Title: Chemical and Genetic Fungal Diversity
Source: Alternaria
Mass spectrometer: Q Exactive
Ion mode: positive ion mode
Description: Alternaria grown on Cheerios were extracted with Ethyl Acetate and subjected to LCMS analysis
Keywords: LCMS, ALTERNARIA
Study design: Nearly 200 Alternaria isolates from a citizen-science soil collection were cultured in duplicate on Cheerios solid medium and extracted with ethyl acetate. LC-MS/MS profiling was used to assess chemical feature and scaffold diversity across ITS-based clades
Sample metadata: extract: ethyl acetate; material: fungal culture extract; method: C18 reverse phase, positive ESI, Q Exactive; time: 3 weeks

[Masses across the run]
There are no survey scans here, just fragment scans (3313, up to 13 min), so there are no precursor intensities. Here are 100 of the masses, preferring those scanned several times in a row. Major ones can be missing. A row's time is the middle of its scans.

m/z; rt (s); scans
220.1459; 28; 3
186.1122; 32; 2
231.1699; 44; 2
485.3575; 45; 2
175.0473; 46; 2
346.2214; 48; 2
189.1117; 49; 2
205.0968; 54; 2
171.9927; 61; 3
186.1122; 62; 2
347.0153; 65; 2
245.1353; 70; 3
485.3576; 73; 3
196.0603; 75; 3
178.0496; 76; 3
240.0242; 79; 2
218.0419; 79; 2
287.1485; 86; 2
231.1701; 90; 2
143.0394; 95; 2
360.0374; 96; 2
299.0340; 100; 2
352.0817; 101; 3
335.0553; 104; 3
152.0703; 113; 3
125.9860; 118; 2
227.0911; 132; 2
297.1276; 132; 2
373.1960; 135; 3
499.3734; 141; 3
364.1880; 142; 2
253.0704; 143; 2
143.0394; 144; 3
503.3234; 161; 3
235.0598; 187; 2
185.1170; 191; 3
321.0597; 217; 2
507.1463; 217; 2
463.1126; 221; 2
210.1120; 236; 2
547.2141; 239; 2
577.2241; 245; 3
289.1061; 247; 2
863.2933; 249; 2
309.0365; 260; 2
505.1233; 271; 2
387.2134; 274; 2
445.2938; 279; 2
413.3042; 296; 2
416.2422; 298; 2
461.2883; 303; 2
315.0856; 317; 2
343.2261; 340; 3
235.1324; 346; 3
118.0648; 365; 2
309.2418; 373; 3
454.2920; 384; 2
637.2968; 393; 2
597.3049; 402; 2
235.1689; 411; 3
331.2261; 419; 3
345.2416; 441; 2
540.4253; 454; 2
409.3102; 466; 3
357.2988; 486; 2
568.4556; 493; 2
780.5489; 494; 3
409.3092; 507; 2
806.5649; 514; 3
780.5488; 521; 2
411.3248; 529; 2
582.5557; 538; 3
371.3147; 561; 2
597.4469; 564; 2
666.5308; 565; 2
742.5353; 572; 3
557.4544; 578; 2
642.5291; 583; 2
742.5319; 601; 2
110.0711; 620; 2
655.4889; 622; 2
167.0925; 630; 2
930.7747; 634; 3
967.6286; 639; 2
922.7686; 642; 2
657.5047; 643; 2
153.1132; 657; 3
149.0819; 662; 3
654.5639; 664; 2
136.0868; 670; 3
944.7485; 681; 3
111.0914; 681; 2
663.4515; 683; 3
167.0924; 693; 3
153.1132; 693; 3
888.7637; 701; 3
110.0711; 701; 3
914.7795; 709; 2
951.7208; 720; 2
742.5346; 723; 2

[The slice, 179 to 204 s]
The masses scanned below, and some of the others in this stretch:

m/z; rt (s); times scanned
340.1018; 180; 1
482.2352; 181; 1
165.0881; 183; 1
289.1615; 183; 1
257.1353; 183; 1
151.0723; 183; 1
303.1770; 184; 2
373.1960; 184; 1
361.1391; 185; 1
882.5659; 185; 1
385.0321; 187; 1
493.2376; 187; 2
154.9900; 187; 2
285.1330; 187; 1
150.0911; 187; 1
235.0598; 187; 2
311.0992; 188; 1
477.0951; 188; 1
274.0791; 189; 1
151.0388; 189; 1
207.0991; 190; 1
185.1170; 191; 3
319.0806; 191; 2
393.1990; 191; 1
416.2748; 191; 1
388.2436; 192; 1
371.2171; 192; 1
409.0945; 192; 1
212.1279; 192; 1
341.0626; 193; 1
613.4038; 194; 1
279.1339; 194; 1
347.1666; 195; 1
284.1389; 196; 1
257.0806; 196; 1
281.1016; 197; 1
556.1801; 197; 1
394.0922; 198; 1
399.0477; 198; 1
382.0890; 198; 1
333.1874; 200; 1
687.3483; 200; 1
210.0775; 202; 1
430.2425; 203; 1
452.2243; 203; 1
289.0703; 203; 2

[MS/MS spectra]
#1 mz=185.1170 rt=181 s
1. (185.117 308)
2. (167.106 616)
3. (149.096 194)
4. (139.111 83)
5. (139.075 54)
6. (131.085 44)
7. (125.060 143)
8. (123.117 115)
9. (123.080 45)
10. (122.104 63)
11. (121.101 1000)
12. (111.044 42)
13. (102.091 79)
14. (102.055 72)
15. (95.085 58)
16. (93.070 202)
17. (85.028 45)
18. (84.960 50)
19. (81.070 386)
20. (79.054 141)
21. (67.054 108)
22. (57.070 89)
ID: Ion C10H17O3+, likely [M+H]+ of C10H16O3; structure open.
Annotated peaks: 185.117: precursor; 167.106: C10H15O2+ (H2O lost); 149.096: C10H13O+ (2 H2O lost); 139.111: C9H15O+ (CH2O2 lost); 139.075: C8H11O2+ (C2H6O lost); 131.085: C10H11+ (3 H2O lost); 125.060: C7H9O2+ (C3H8O lost); 123.117: C9H15+ (CH2O3 lost); 123.080: C8H11O+ (C2H6O2 lost); 111.044: C6H7O2+ (C4H10O lost); 95.085: C7H11+ (C3H6O3 lost); 93.070: C7H9+ (C3H8O3 lost); 85.028: C4H5O2+; 81.070: C6H9+; 79.054: C6H7+; 67.054: C5H7+; 57.070: C4H9+

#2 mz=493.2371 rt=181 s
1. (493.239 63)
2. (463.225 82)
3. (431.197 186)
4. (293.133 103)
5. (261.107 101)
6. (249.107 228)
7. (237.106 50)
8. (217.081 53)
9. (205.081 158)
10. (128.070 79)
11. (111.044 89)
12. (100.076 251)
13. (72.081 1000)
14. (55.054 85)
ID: Best ion formula, uncertain: C21H37N2O11+. This ion alone may not settle the call.
Annotated peaks: 493.239: precursor; 261.107: C10H17N2O6+; 249.107: C9H17N2O6+; 217.081: C8H13N2O5+; 205.081: C7H13N2O5+; 128.070: C6H10NO2+; 111.044: C6H7O2+; 100.076: C5H10NO+; 72.081: C4H10N+; 55.054: C4H7+

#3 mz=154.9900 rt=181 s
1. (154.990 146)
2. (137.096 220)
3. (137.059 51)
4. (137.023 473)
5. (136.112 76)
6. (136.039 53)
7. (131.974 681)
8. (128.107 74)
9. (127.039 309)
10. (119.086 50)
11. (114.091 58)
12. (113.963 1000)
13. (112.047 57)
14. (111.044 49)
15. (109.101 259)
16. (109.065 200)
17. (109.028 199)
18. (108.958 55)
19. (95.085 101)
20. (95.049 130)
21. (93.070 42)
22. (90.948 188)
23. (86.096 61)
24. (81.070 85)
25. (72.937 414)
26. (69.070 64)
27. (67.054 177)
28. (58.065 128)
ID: Probably not a sample metabolite as such: iron adduct ion, FeC4H7N2O+.

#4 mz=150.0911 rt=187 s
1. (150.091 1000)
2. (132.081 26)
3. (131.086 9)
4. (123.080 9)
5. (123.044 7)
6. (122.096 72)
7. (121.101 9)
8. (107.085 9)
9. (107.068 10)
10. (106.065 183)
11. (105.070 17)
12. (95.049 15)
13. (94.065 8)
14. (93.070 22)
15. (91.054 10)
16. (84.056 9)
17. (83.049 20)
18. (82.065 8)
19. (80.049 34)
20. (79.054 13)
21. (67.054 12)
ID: Composition C9H12NO+; not identified further.
Annotated peaks: 150.091: precursor; 132.081: C9H10N+ (H2O lost); 123.080: C8H11O+ (HCN lost); 122.096: C8H12N+ (CO lost); 107.085: C8H11+ (HNCO lost); 106.065: C7H8N+ (C2H4O lost); 105.070: C8H9+ (CH3NO lost); 95.049: C6H7O+ (C3H5N lost); 94.065: C6H8N+ (C3H4O lost); 93.070: C7H9+ (C2H3NO lost); 91.054: C7H7+ (C2H5NO lost); 83.049: C5H7O+ (C4H5N lost); 82.065: C5H8N+ (C4H4O lost); 80.049: C5H6N+ (C4H6O lost); 79.054: C6H7+ (C3H5NO lost); 67.054: C5H7+ (C4H5NO lost)

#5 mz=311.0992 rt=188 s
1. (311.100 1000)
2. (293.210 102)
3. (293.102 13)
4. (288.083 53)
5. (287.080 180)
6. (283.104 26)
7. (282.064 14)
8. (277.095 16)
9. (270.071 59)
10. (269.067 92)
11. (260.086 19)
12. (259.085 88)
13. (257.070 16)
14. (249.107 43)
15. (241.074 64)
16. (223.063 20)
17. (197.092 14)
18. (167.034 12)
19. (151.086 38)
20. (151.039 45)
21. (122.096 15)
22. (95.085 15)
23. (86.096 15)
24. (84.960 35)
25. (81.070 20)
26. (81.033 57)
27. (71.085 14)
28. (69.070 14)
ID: Best ion formula, uncertain: C15H16N2NaO4+. This ion alone may not settle the call.

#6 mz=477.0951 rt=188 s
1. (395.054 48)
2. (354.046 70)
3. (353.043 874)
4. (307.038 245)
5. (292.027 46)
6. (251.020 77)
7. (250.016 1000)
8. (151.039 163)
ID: Tentative formulas, best first: C21H21N2O9S+ 0.53. Top candidate: [M+H]+ of C21H20N2O9S. Under C21H21N2O9S+: assigned ions: 395.054 C16H15N2O8S+, 353.043 C14H13N2O7S+, 307.038 C13H11N2O5S+, 292.027 C13H10NO5S+, 250.016 C11H8NO4S+, 151.039 C8H7O3+.

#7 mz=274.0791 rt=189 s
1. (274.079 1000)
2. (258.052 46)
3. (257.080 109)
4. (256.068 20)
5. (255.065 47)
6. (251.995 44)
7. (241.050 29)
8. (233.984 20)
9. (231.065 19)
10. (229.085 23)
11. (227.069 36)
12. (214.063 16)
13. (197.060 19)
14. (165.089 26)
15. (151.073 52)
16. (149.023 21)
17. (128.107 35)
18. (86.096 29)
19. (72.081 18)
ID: Low-mass fragments fit 72.081 C4H10N+.

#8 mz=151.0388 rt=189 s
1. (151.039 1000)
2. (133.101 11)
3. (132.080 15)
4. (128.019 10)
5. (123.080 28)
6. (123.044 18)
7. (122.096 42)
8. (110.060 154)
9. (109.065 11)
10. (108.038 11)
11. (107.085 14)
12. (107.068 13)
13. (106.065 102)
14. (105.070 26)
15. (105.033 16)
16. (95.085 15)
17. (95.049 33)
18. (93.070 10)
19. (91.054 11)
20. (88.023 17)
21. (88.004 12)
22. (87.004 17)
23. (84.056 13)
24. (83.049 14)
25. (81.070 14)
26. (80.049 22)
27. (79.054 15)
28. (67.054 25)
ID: Composition C8H7O3+; not identified further. A better scan would help confirm this.

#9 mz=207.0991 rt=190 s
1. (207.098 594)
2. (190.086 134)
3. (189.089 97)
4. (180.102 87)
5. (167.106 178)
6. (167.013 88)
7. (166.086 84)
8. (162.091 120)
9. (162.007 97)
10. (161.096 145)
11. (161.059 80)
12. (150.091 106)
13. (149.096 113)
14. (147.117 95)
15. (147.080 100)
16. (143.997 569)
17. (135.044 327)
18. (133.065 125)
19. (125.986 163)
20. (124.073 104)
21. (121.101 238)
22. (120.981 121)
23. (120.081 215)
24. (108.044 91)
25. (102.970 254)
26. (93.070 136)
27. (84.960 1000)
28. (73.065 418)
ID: Elutes with scan 1, and together they fit one molecule, C10H16O3, as [M+H]+ there and [M+Na]+ here. From this scan alone: Low-mass fragments fit 162.091 C10H12NO+, 150.091 C9H12NO+, 93.070 C7H9+, 73.065 C4H9O+.

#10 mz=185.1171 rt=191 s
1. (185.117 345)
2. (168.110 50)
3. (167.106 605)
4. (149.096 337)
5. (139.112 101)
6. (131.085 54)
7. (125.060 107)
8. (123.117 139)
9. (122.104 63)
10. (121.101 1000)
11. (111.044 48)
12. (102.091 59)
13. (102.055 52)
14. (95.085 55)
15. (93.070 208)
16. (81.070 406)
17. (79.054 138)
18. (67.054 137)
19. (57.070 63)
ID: Ion C10H17O3+, likely [M+H]+ of C10H16O3; structure open.
Annotated peaks: 185.117: precursor; 167.106: C10H15O2+ (H2O lost); 149.096: C10H13O+ (2 H2O lost); 139.112: C9H15O+ (CH2O2 lost); 131.085: C10H11+ (3 H2O lost); 125.060: C7H9O2+ (C3H8O lost); 123.117: C9H15+ (CH2O3 lost); 111.044: C6H7O2+ (C4H10O lost); 95.085: C7H11+ (C3H6O3 lost); 93.070: C7H9+ (C3H8O3 lost); 81.070: C6H9+; 79.054: C6H7+; 67.054: C5H7+; 57.070: C4H9+

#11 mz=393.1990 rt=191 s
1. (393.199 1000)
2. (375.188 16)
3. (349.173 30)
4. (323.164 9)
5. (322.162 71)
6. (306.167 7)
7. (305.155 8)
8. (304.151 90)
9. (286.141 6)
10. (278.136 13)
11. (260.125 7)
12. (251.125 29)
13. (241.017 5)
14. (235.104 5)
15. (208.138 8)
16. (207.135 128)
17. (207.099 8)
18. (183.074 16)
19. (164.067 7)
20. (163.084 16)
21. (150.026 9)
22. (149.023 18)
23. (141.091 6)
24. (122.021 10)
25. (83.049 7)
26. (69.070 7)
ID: Best ion formula, uncertain: C18H30N2NaO6+.
Annotated peaks: 393.199: precursor; 375.188: C18H28N2NaO5+ (H2O lost); 349.173: C16H26N2NaO5+ (C2H4O lost); 322.162: C15H25NNaO5+ (C3H5NO lost); 306.167: C15H25NNaO4+ (C3H5NO2 lost); 304.151: C15H23NNaO4+ (C3H7NO2 lost); 286.141: C15H21NNaO3+; 278.136: C13H21NNaO4+; 260.125: C13H19NNaO3+; 251.125: C12H20NaO4+; 235.104: C10H16N2NaO3+; 207.135: C11H20NaO2+; 207.099: C10H16NaO3+; 183.074: C6H12N2NaO3+; 164.067: C7H11NNaO2+; 163.084: C7H12N2NaO+; 149.023: C8H5O3+; 141.091: C8H13O2+; 122.021: C4H5NNaO2+; 83.049: C5H7O+; 69.070: C5H9+

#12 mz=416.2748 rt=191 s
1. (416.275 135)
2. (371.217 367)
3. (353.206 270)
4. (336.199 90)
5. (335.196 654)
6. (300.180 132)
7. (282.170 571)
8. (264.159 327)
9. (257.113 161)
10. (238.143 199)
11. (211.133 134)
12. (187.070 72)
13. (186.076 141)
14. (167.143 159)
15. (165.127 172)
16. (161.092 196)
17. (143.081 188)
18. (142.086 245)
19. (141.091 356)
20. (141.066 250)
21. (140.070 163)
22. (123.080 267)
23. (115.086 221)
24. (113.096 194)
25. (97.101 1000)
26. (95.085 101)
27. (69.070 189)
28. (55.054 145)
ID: Precursor loses C2H7N to 371.217. Tentative formulas, best first: C20H38N3O6+ 0.53. Top candidate: [M+H]+ of C20H37N3O6. Under C20H38N3O6+: assigned product ions: 371.217 C18H31N2O6+, 353.206 C18H29N2O5+, 335.196 C18H27N2O4+, 300.180 C15H26NO5+, 282.170 C15H24NO4+, 257.113 C11H17N2O5+, 238.143 C13H20NO3+, 211.133 C12H19O3+, 187.070 C7H11N2O4+, 186.076 C8H12NO4+, 167.143 C11H19O+, 165.127 C11H17O+, 161.092 C6H13N2O3+, 143.081 C6H11N2O2+, 142.086 C7H12NO2+, 141.091 C8H13O2+, 141.066 C6H9N2O2+, 140.070 C7H10NO2+, 123.080 C8H11O+, 115.086 C5H11N2O+, 113.096 C7H13O+, 97.101 C7H13+, 95.085 C7H11+, 69.070 C5H9+, 55.054 C4H7+.

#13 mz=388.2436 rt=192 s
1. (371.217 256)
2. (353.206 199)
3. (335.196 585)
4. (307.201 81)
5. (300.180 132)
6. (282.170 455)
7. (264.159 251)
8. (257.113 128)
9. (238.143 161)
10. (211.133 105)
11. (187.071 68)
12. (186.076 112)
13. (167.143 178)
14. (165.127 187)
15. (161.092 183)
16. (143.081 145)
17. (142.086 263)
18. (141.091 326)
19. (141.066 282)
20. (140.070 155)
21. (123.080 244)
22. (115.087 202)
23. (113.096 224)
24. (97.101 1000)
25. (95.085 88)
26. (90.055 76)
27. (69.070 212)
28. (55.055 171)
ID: Ion C18H34N3O6+, likely [M+NH4]+ of C18H30N2O6; structure open.
Annotated peaks: 371.217: C18H31N2O6+ (NH3 lost); 353.206: C18H29N2O5+ (H2O + NH3 lost); 335.196: C18H27N2O4+ (2 H2O + NH3 lost); 307.201: C17H27N2O3+; 300.180: C15H26NO5+ (C3H8N2O lost); 282.170: C15H24NO4+; 264.159: C15H22NO3+; 257.113: C11H17N2O5+; 238.143: C13H20NO3+; 211.133: C12H19O3+; 187.071: C7H11N2O4+; 186.076: C8H12NO4+; 167.143: C11H19O+; 165.127: C11H17O+; 161.092: C6H13N2O3+; 143.081: C6H11N2O2+; 142.086: C7H12NO2+; 141.091: C8H13O2+; 141.066: C6H9N2O2+; 140.070: C7H10NO2+; 123.080: C8H11O+; 115.087: C5H11N2O+; 113.096: C7H13O+; 97.101: C7H13+; 95.085: C7H11+; 90.055: C3H8NO2+; 69.070: C5H9+; 55.055: C4H7+

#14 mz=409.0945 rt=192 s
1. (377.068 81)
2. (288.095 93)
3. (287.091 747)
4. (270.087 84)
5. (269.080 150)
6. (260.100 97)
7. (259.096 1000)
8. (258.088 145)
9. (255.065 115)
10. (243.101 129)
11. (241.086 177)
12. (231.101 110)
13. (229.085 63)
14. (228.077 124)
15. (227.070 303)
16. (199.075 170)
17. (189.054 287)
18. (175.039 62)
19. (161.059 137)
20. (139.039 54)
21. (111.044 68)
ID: Reads as metal adduct ion.

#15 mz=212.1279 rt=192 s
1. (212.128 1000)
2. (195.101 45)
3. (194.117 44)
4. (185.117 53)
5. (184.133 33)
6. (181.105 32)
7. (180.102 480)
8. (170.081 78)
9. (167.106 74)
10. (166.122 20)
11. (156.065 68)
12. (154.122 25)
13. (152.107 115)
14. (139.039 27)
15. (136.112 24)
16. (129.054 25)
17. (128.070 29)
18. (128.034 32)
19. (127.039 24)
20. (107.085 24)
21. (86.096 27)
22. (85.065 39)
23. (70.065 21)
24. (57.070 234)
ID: Ion C11H18NO3+, likely [M+H]+ of C11H17NO3; structure open.
Annotated peaks: 212.128: precursor; 195.101: C11H15O3+ (NH3 lost); 194.117: C11H16NO2+ (H2O lost); 185.117: C10H17O3+ (HCN lost); 184.133: C10H18NO2+ (CO lost); 180.102: C10H14NO2+ (CH4O lost); 170.081: C8H12NO3+ (C3H6 lost); 167.106: C10H15O2+ (CH3NO lost); 166.122: C10H16NO+ (CH2O2 lost); 156.065: C7H10NO3+ (C4H8 lost); 154.122: C9H16NO+ (C2H2O2 lost); 152.107: C9H14NO+ (C2H4O2 lost); 139.039: C7H7O3+ (C4H11N lost); 136.112: C9H14N+ (C2H4O3 lost); 129.054: C6H9O3+ (C5H9N lost); 128.070: C6H10NO2+ (C5H8O lost); 128.034: C5H6NO3+ (C6H12 lost); 127.039: C6H7O3+ (C5H11N lost); 107.085: C8H11+; 86.096: C5H12N+; 85.065: C5H9O+; 70.065: C4H8N+; 57.070: C4H9+

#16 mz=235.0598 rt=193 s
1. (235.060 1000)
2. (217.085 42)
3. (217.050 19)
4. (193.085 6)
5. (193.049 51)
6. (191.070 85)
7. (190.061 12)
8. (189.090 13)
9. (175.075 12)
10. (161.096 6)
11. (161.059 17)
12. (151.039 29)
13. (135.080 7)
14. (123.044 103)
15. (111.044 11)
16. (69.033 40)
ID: Ion C12H11O5+, likely [M+H]+ of C12H10O5; structure open.
Annotated peaks: 235.060: precursor; 217.050: C12H9O4+ (H2O lost); 193.049: C10H9O4+ (C2H2O lost); 191.070: C11H11O3+ (CO2 lost); 190.061: C11H10O3+•; 161.059: C10H9O2+ (C2H2O3 lost); 151.039: C8H7O3+ (C4H4O2 lost); 135.080: C9H11O+ (C3O4 lost); 123.044: C7H7O2+; 111.044: C6H7O2+; 69.033: C4H5O+

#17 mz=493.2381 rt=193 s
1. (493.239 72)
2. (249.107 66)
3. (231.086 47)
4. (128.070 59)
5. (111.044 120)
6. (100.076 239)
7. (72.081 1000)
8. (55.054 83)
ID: Best ion formula, uncertain: C21H37N2O11+. This ion alone may not settle the call.
Annotated peaks: 493.239: precursor; 231.086: C10H15O6+; 128.070: C6H10NO2+; 111.044: C6H7O2+; 100.076: C5H10NO+; 72.081: C4H10N+; 55.054: C4H7+

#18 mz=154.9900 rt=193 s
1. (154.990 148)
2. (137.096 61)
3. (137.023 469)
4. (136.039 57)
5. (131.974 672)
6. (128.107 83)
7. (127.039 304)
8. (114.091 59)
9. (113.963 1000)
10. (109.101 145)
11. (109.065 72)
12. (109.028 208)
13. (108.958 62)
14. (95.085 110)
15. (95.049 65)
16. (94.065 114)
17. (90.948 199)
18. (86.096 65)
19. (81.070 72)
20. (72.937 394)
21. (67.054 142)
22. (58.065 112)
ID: Probably not a sample metabolite as such: iron adduct ion, FeC4H7N2O+.

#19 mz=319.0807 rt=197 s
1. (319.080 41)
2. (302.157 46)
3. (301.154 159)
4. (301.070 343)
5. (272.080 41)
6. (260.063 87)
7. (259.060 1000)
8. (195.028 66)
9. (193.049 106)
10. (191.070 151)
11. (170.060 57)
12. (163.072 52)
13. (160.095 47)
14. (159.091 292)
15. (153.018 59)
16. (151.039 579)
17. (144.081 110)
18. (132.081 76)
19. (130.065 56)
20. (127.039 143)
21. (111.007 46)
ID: Likely SEK-4b, Cc1cc(O)cc2c1C(=O)CC(O)(Cc1cc(O)cc(=O)o1)O2 (C16H14O7, [M+H]+).
Annotated peaks: 319.080: precursor; 301.070: C16H13O6+ (H2O lost); 259.060: C14H11O5+ (C2H4O2 lost); 195.028: C9H7O5+; 193.049: C10H9O4+ (piece *C1(O)CC(=O)c2c(C)cc(O)cc2O1); 191.070: C11H11O3+; 153.018: C7H5O4+; 151.039: C8H7O3+; 127.039: C6H7O3+ (piece *Cc1cc(O)cc(=O)o1); 111.007: C5H3O3+ (piece *c1cc(O)cc(=O)o1)
Possible structures for C16H14O7 [M+H]+ (probability): SEK-4b, Cc1cc(O)cc2c1C(=O)CC(O)(Cc1cc(O)cc(=O)o1)O2: 84%; CC1(O)CC(=O)c2c(Cc3cc(O)cc(=O)o3)cc(O)cc2O1: 3%; none of these: 13%

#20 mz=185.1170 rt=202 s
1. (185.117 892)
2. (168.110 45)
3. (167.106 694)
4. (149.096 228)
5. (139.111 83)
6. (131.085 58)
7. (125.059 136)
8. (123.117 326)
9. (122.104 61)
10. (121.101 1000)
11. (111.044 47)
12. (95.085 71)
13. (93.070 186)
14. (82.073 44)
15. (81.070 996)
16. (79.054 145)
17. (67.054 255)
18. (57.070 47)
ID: Ion C10H17O3+, likely [M+H]+ of C10H16O3; structure open.
Annotated peaks: 185.117: precursor; 167.106: C10H15O2+ (H2O lost); 149.096: C10H13O+ (2 H2O lost); 139.111: C9H15O+ (CH2O2 lost); 131.085: C10H11+ (3 H2O lost); 125.059: C7H9O2+ (C3H8O lost); 123.117: C9H15+ (CH2O3 lost); 111.044: C6H7O2+ (C4H10O lost); 95.085: C7H11+ (C3H6O3 lost); 93.070: C7H9+ (C3H8O3 lost); 81.070: C6H9+; 79.054: C6H7+; 67.054: C5H7+; 57.070: C4H9+

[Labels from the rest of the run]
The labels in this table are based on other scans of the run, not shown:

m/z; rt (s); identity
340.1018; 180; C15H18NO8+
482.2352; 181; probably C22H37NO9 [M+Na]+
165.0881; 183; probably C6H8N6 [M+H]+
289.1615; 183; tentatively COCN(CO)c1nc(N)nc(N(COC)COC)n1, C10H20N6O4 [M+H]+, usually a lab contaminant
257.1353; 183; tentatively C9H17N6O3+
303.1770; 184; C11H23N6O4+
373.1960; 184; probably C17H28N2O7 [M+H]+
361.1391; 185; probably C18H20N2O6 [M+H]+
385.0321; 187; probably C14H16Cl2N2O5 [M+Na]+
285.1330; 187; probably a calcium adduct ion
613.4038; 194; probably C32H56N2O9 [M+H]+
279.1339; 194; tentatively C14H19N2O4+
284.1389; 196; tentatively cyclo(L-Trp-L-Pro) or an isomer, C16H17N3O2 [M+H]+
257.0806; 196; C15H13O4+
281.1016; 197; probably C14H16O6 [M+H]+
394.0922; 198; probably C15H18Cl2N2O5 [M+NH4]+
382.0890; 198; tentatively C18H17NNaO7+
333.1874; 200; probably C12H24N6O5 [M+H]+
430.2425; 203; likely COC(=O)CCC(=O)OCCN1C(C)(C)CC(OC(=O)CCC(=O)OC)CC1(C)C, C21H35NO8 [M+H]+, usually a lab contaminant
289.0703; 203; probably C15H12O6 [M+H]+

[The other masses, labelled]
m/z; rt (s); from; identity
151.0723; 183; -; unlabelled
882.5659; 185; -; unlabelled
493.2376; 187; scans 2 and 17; tentatively C21H37N2O11+
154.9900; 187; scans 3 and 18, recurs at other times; probably an iron adduct ion (perhaps background, or a peak's tail)
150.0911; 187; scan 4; C9H12NO+
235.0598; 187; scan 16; probably C12H10O5 [M+H]+
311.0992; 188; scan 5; tentatively C15H16N2NaO4+
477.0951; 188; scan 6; unlabelled
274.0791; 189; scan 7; unlabelled
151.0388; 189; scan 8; probably C8H7O3+
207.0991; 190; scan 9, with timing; probably [M+Na]+ of the molecule that gives 185.1170 (C10H16O3)
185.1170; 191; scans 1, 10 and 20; probably C10H16O3 [M+H]+
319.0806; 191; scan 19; likely SEK-4b, C16H14O7 [M+H]+
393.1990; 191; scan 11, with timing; probably [M+Na]+ of the molecule that gives 388.2436 (C18H30N2O6)
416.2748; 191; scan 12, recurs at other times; unlabelled (perhaps background, or a peak's tail)
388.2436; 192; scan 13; probably C18H30N2O6 [M+NH4]+
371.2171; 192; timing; probably [M+H]+ of the molecule that gives 388.2436 (C18H30N2O6)
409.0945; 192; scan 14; probably a metal adduct ion
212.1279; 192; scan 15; probably C11H17NO3 [M+H]+
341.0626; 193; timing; probably [M+Na]+ of the molecule that gives 319.0806 (likely SEK-4b)
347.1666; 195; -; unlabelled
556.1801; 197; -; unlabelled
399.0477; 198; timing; probably [M+Na]+ of the molecule that gives 394.0922 (C15H18Cl2N2O5)
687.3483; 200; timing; probably [2M+Na]+ of the molecule that gives 333.1874 (C12H24N6O5)
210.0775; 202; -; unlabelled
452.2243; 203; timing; probably [M+Na]+ of the molecule that gives 430.2425 (C21H35NO8), usually a lab contaminant

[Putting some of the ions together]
- At 191 s, 2 masses probably come from one molecule, C10H16O3: 185.1170 [M+H]+ and 207.0991 [M+Na]+.
- At 191 s, 2 masses probably come from one molecule, likely SEK-4b (C16H14O7): 319.0806 [M+H]+ and 341.0626 [M+Na]+.
- At 192 s, 3 masses probably come from one molecule, C18H30N2O6: 388.2436 [M+NH4]+, 371.2171 [M+H]+ and 393.1990 [M+Na]+.
- At 198 s, 2 masses probably come from one molecule, C15H18Cl2N2O5: 394.0922 [M+NH4]+ and 399.0477 [M+Na]+.
- At 200 s, 2 masses probably come from one molecule, C12H24N6O5: 333.1874 [M+H]+ and 687.3483 [2M+Na]+.
- At 203 s, 2 masses probably come from one molecule, likely COC(=O)CCC(=O)OCCN1C(C)(C)CC(OC(=O)CCC(=O)OC)CC1(C)C (C21H35NO8), usually a lab contaminant: 430.2425 [M+H]+ and 452.2243 [M+Na]+.